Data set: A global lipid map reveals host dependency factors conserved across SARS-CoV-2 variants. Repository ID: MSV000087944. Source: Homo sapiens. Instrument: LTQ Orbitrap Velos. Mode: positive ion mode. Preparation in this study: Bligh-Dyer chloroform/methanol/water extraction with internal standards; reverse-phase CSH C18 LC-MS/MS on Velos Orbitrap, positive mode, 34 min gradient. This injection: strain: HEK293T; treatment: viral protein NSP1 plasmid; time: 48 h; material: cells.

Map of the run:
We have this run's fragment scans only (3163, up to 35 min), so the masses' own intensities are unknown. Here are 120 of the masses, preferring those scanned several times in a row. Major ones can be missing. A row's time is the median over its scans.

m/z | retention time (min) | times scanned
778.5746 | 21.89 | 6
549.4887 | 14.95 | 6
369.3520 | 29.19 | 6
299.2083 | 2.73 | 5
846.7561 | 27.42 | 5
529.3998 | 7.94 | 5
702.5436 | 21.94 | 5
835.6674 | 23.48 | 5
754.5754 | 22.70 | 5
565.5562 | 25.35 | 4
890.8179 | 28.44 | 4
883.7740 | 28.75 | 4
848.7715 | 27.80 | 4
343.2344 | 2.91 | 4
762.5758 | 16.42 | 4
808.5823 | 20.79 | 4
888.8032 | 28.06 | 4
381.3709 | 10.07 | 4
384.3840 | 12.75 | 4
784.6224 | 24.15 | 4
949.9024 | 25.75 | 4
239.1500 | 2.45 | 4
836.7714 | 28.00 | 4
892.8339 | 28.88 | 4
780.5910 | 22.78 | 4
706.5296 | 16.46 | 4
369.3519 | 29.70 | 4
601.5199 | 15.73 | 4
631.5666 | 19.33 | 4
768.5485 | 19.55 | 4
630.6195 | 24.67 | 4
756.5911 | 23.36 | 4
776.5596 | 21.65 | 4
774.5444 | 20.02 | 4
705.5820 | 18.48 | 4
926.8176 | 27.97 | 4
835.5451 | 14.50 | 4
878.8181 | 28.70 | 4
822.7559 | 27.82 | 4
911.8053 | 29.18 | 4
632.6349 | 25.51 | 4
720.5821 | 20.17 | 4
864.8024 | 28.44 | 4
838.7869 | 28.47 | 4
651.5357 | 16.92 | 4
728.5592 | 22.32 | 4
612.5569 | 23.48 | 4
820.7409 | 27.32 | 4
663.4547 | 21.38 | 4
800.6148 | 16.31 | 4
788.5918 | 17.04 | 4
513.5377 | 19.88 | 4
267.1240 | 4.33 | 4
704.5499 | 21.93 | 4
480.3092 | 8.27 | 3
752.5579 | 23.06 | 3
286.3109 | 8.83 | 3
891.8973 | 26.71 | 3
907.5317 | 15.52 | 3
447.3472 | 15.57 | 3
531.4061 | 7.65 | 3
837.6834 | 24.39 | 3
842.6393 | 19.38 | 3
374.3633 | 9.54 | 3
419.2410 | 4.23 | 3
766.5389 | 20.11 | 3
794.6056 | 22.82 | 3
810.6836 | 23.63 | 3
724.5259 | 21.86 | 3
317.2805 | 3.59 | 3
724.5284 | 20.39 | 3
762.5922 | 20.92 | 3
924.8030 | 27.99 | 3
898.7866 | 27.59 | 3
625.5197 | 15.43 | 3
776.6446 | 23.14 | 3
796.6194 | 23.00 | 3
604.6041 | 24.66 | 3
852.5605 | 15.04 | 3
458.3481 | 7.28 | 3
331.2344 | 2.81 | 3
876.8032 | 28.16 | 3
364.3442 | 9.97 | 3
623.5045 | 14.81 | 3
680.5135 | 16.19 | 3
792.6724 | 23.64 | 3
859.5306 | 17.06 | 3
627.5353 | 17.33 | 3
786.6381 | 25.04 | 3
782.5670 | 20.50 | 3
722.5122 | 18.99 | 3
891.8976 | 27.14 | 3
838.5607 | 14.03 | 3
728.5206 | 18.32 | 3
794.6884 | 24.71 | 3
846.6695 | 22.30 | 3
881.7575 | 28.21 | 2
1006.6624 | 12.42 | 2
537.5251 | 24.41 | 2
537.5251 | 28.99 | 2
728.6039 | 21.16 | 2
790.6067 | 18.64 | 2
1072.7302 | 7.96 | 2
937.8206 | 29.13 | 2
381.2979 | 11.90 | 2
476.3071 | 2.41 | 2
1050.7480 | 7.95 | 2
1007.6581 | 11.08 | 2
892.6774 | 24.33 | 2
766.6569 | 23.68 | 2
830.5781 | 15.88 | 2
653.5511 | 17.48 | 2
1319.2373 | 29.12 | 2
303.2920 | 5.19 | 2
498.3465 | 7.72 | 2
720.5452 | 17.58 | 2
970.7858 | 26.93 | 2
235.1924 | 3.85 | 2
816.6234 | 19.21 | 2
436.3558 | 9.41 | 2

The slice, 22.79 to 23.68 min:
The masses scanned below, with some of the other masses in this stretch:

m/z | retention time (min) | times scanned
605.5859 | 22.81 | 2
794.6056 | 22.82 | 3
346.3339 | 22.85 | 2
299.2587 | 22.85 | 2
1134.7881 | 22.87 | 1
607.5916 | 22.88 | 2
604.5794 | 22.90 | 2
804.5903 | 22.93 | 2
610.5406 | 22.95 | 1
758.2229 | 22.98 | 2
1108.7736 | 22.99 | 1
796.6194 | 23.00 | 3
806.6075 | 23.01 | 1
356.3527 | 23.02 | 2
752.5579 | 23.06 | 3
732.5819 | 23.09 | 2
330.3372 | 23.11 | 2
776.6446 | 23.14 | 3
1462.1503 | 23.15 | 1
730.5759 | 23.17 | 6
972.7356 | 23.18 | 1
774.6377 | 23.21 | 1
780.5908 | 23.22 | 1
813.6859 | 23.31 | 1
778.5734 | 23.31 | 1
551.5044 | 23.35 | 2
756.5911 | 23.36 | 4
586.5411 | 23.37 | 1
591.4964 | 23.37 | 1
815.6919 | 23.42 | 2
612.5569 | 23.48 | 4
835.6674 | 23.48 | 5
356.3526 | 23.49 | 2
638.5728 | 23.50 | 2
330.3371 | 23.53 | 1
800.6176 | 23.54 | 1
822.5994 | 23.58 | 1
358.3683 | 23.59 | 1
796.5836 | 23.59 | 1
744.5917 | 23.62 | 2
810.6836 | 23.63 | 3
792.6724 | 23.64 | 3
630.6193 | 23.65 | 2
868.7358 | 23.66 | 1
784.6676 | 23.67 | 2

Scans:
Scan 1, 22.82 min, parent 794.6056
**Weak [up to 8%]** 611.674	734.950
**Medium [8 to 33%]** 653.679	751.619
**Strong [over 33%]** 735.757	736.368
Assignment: Ion formula C44H86NNaO7P+; adduct and structure open. This scan alone may not settle the call. Some main peaks are unassigned, so the spectrum may be mixed.

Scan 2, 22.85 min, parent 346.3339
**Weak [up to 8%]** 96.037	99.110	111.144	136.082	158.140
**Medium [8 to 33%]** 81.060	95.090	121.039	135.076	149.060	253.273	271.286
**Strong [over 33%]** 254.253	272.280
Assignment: Small ions: 121.039 C6H5N2O+.

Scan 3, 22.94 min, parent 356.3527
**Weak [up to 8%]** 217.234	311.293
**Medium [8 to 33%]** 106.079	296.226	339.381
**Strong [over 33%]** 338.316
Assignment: Ion formula C22H46NO2+; adduct and structure open.

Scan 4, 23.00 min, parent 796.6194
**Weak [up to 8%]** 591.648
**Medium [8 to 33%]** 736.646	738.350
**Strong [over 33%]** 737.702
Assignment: Ion formula probably C44H88NNaO7P+. This scan alone may not settle the call. Some main peaks are unassigned, so the spectrum may be mixed.

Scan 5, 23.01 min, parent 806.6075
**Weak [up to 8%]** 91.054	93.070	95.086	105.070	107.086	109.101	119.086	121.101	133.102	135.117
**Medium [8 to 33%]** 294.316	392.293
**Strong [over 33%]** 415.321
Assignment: Ion formula C47H85NO7P+; adduct and structure open. (p = 0.99). Likely class: Glycerophospholipids.
Peak formulas, by exact mass:
  m/z 93.070 C7H9+
  m/z 95.086 C7H11+
  m/z 107.086 C8H11+
  m/z 119.086 C9H11+
  m/z 121.101 C9H13+
  m/z 133.102 C10H13+
  m/z 294.316 C20H40N+
  m/z 392.293 C20H43NO4P+
  m/z 415.321 C27H43O3+

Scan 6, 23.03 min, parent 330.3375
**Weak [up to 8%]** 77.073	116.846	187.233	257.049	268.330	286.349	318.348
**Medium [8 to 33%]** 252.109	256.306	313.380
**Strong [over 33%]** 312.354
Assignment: Ion formula C20H44NO2+; adduct and structure open. This scan alone may not settle the call. Some main peaks are unassigned, so the spectrum may be mixed.

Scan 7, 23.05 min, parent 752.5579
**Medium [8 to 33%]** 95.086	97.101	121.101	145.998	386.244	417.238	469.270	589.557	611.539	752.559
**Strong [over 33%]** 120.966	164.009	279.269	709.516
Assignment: Ion formula probably C41H80NNaO7P+. (p = 0.87). Likely class: Glycerophospholipids. This scan alone may not settle the call.
Peak formulas, by exact mass:
  m/z 95.086 C7H11+
  m/z 97.101 C7H13+
  m/z 121.101 C9H13+
  m/z 145.998 C2H6NNaO3P+
  m/z 164.009 C2H8NNaO4P+
  m/z 279.269 C19H35O+
  m/z 386.244 C18H38NNaO4P+
  m/z 417.238 C19H39NaO6P+
  m/z 469.270 C23H43NaO6P+
  m/z 589.557 C39H73O3+
  m/z 611.539 C39H72NaO3+
  m/z 709.516 C39H75NaO7P+ loss of C2H5N
  m/z 752.559 C41H80NNaO7P+ precursor

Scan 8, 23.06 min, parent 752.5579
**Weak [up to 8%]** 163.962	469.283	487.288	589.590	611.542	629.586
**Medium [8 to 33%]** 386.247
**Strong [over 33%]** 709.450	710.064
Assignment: Ion formula probably C41H80NNaO7P+. This scan alone may not settle the call. Some main peaks are unassigned, so the spectrum may be mixed.

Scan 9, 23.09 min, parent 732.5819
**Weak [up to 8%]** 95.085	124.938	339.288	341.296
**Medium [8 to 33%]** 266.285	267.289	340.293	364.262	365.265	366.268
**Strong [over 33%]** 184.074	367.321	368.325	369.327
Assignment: Ion formula probably C41H81NO7P+. The selected precursor is its M+2 isotope peak.

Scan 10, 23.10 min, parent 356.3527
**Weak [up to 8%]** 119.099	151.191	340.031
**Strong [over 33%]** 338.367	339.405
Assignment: Ion formula C22H46NO2+; adduct and structure open. Some main peaks are unassigned, so the spectrum may be mixed.

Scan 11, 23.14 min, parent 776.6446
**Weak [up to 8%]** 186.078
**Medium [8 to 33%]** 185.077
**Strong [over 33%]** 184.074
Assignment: Probably PC O-36:1, C44H88NO7P, as [M+H]+. The selected precursor is its M+2 isotope peak. (p = 0.77)

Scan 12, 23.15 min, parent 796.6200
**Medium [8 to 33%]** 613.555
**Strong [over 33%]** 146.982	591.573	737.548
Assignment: Ion formula probably C44H88NNaO7P+. (p = 0.80). Likely class: Glycerophospholipids.
Peak formulas, by exact mass:
  m/z 146.982 C2H5NaO4P+
  m/z 591.573 C39H75O3+
  m/z 737.548 C41H79NaO7P+ loss of C3H9N

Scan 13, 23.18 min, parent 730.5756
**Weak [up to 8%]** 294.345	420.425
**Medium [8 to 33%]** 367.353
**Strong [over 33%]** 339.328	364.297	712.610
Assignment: Ion formula probably C41H81NO7P+. This scan alone may not settle the call.

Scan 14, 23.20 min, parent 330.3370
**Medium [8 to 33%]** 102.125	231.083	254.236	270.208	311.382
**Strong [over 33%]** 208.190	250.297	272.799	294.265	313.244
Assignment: Ion formula probably C20H44NO2+. Some main peaks are unassigned, so the spectrum may be mixed.

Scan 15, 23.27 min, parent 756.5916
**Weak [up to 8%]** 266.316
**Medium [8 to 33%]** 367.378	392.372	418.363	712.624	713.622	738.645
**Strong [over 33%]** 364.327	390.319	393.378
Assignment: Ion formula probably C43H83NO7P+. This scan alone may not settle the call.

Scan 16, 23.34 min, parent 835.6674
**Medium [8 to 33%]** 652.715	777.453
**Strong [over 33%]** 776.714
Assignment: Ion formula probably C47H93N2NaO6P+. This scan alone may not settle the call. Some main peaks are unassigned, so the spectrum may be mixed.

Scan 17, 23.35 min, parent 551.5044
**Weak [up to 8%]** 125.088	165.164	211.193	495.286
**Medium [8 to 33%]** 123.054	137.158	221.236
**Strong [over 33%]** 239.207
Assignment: Ion formula C35H67O4+; adduct and structure open. This scan alone may not settle the call. Some main peaks are unassigned, so the spectrum may be mixed.

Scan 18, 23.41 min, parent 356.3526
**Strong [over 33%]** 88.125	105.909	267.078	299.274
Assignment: Ion formula C22H46NO2+; adduct and structure open. Some main peaks are unassigned, so the spectrum may be mixed.

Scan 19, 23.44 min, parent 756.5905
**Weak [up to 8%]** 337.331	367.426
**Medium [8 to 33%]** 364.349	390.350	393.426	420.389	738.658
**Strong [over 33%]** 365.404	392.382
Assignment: Ion formula C43H83NO7P+; adduct and structure open. This scan alone may not settle the call. Some main peaks are unassigned, so the spectrum may be mixed.

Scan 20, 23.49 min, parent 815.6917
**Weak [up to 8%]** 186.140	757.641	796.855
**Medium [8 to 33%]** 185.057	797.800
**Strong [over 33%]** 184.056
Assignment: Ion formula probably C47H94N2O6P+. The selected precursor is its M+2 isotope peak.

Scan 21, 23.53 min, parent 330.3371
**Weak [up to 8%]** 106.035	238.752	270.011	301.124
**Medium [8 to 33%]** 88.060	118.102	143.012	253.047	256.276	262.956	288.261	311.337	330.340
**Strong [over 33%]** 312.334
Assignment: Ion formula probably C20H44NO2+. Some main peaks are unassigned, so the spectrum may be mixed.

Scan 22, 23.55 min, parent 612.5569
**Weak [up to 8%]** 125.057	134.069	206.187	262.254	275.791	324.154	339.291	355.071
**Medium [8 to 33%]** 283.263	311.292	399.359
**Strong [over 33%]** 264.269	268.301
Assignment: Ion formula probably C37H74NO5+. (p = 0.81).
Peak formulas, by exact mass:
  m/z 262.254 C18H32N+
  m/z 264.269 C18H34N+
  m/z 268.301 C18H38N+
  m/z 283.263 C18H35O2+
  m/z 339.291 C21H39O3+

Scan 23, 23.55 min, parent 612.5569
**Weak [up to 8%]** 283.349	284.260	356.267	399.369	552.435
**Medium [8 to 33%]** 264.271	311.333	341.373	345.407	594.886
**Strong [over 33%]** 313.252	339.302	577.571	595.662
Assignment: Ion formula probably C37H74NO5+. Some main peaks are unassigned, so the spectrum may be mixed.

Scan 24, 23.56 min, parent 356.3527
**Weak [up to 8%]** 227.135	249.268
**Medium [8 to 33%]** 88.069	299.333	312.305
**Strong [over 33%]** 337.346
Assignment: Ion formula probably C22H46NO2+. Some main peaks are unassigned, so the spectrum may be mixed.

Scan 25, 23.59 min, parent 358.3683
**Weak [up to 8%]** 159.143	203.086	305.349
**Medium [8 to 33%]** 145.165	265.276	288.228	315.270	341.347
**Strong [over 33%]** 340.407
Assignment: Ion formula probably C22H48NO2+. Some main peaks are unassigned, so the spectrum may be mixed.

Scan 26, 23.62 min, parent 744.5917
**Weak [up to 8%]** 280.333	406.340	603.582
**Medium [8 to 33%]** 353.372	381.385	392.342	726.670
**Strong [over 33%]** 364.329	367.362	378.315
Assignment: Ion formula probably C42H83NO7P+. This scan alone may not settle the call. (p = 0.69).
Peak formulas, by exact mass:
  m/z 378.315 C20H45NO3P+

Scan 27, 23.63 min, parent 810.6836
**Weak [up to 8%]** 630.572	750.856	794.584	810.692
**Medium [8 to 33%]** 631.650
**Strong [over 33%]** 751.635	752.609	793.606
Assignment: Ion formula probably C48H92NO8+. This scan alone may not settle the call.

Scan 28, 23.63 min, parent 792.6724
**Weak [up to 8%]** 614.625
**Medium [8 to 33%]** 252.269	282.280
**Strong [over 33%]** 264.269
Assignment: Probably HexCer 42:2;O2, C48H91NO8, as [M+H-H2O]+. (p = 0.82).
Peak formulas, by exact mass:
  m/z 252.269 C17H34N+
  m/z 264.269 C18H34N+
  m/z 282.280 C18H36NO+
  m/z 614.625 C42H80NO+

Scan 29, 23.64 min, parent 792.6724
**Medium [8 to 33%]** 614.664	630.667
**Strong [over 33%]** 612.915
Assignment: Ion formula C48H90NO7+; adduct and structure open. This scan alone may not settle the call. Some main peaks are unassigned, so the spectrum may be mixed.

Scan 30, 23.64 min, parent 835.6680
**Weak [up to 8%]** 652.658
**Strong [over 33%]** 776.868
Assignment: Ion formula C47H93N2NaO6P+; adduct and structure open. This scan alone may not settle the call.

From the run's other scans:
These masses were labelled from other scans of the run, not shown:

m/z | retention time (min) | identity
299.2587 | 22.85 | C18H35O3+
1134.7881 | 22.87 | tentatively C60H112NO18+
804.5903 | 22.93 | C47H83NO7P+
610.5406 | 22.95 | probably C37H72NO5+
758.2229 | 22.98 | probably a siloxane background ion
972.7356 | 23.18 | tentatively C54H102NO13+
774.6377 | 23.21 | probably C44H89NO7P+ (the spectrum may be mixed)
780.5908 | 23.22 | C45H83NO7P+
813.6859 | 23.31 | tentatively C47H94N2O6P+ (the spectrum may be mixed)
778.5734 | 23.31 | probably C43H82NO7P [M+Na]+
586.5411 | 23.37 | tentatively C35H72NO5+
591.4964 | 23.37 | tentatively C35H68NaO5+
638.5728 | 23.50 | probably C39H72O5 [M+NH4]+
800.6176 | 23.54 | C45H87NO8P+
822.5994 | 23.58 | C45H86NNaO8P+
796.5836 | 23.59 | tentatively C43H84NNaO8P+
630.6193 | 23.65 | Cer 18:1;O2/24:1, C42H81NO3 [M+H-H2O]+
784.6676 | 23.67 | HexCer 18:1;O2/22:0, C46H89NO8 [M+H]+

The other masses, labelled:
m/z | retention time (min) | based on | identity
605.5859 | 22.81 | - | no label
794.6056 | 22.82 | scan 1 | probably C44H86NNaO7P+ (the spectrum may be mixed)
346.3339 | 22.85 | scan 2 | no label
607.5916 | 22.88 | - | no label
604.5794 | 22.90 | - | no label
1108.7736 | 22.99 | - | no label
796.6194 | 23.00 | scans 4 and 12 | tentatively C44H88NNaO7P+ (the spectrum may be mixed)
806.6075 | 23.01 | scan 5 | C47H85NO7P+
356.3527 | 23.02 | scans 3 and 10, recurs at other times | probably C22H46NO2+ (perhaps background, or a peak's tail)
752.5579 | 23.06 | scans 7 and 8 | tentatively C41H80NNaO7P+
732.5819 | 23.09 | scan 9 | perhaps an isotope peak of C41H81NO7P+
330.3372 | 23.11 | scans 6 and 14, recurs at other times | probably C20H44NO2+ (the spectrum may be mixed) (perhaps background, or a peak's tail)
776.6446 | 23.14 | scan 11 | perhaps an isotope peak of C44H89NO7P+
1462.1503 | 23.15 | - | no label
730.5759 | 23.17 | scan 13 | tentatively C41H81NO7P+
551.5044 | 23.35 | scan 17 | probably C35H67O4+ (the spectrum may be mixed)
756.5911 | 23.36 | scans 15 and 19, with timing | probably [M+H]+ of the molecule that gives 778.5734 (C43H82NO7P)
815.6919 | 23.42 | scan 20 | perhaps an isotope peak of C47H94N2O6P+
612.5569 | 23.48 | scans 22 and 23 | tentatively C37H74NO5+
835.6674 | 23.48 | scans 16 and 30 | tentatively C47H93N2NaO6P+ (the spectrum may be mixed)
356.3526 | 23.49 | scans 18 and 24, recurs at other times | probably C22H46NO2+ (the spectrum may be mixed) (perhaps background, or a peak's tail)
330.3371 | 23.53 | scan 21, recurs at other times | tentatively C20H44NO2+ (the spectrum may be mixed) (perhaps background, or a peak's tail)
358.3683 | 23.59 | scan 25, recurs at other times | tentatively C22H48NO2+ (the spectrum may be mixed) (perhaps background, or a peak's tail)
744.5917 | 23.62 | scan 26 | tentatively C42H83NO7P+
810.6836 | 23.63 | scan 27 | tentatively C48H92NO8+
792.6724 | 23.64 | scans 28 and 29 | likely HexCer 42:2;O2, C48H91NO8 [M+H-H2O]+
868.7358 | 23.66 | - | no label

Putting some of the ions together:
- At 23.31 min, 2 masses probably come from one molecule, C43H82NO7P: 778.5734 [M+Na]+ and 756.5911 [M+H]+.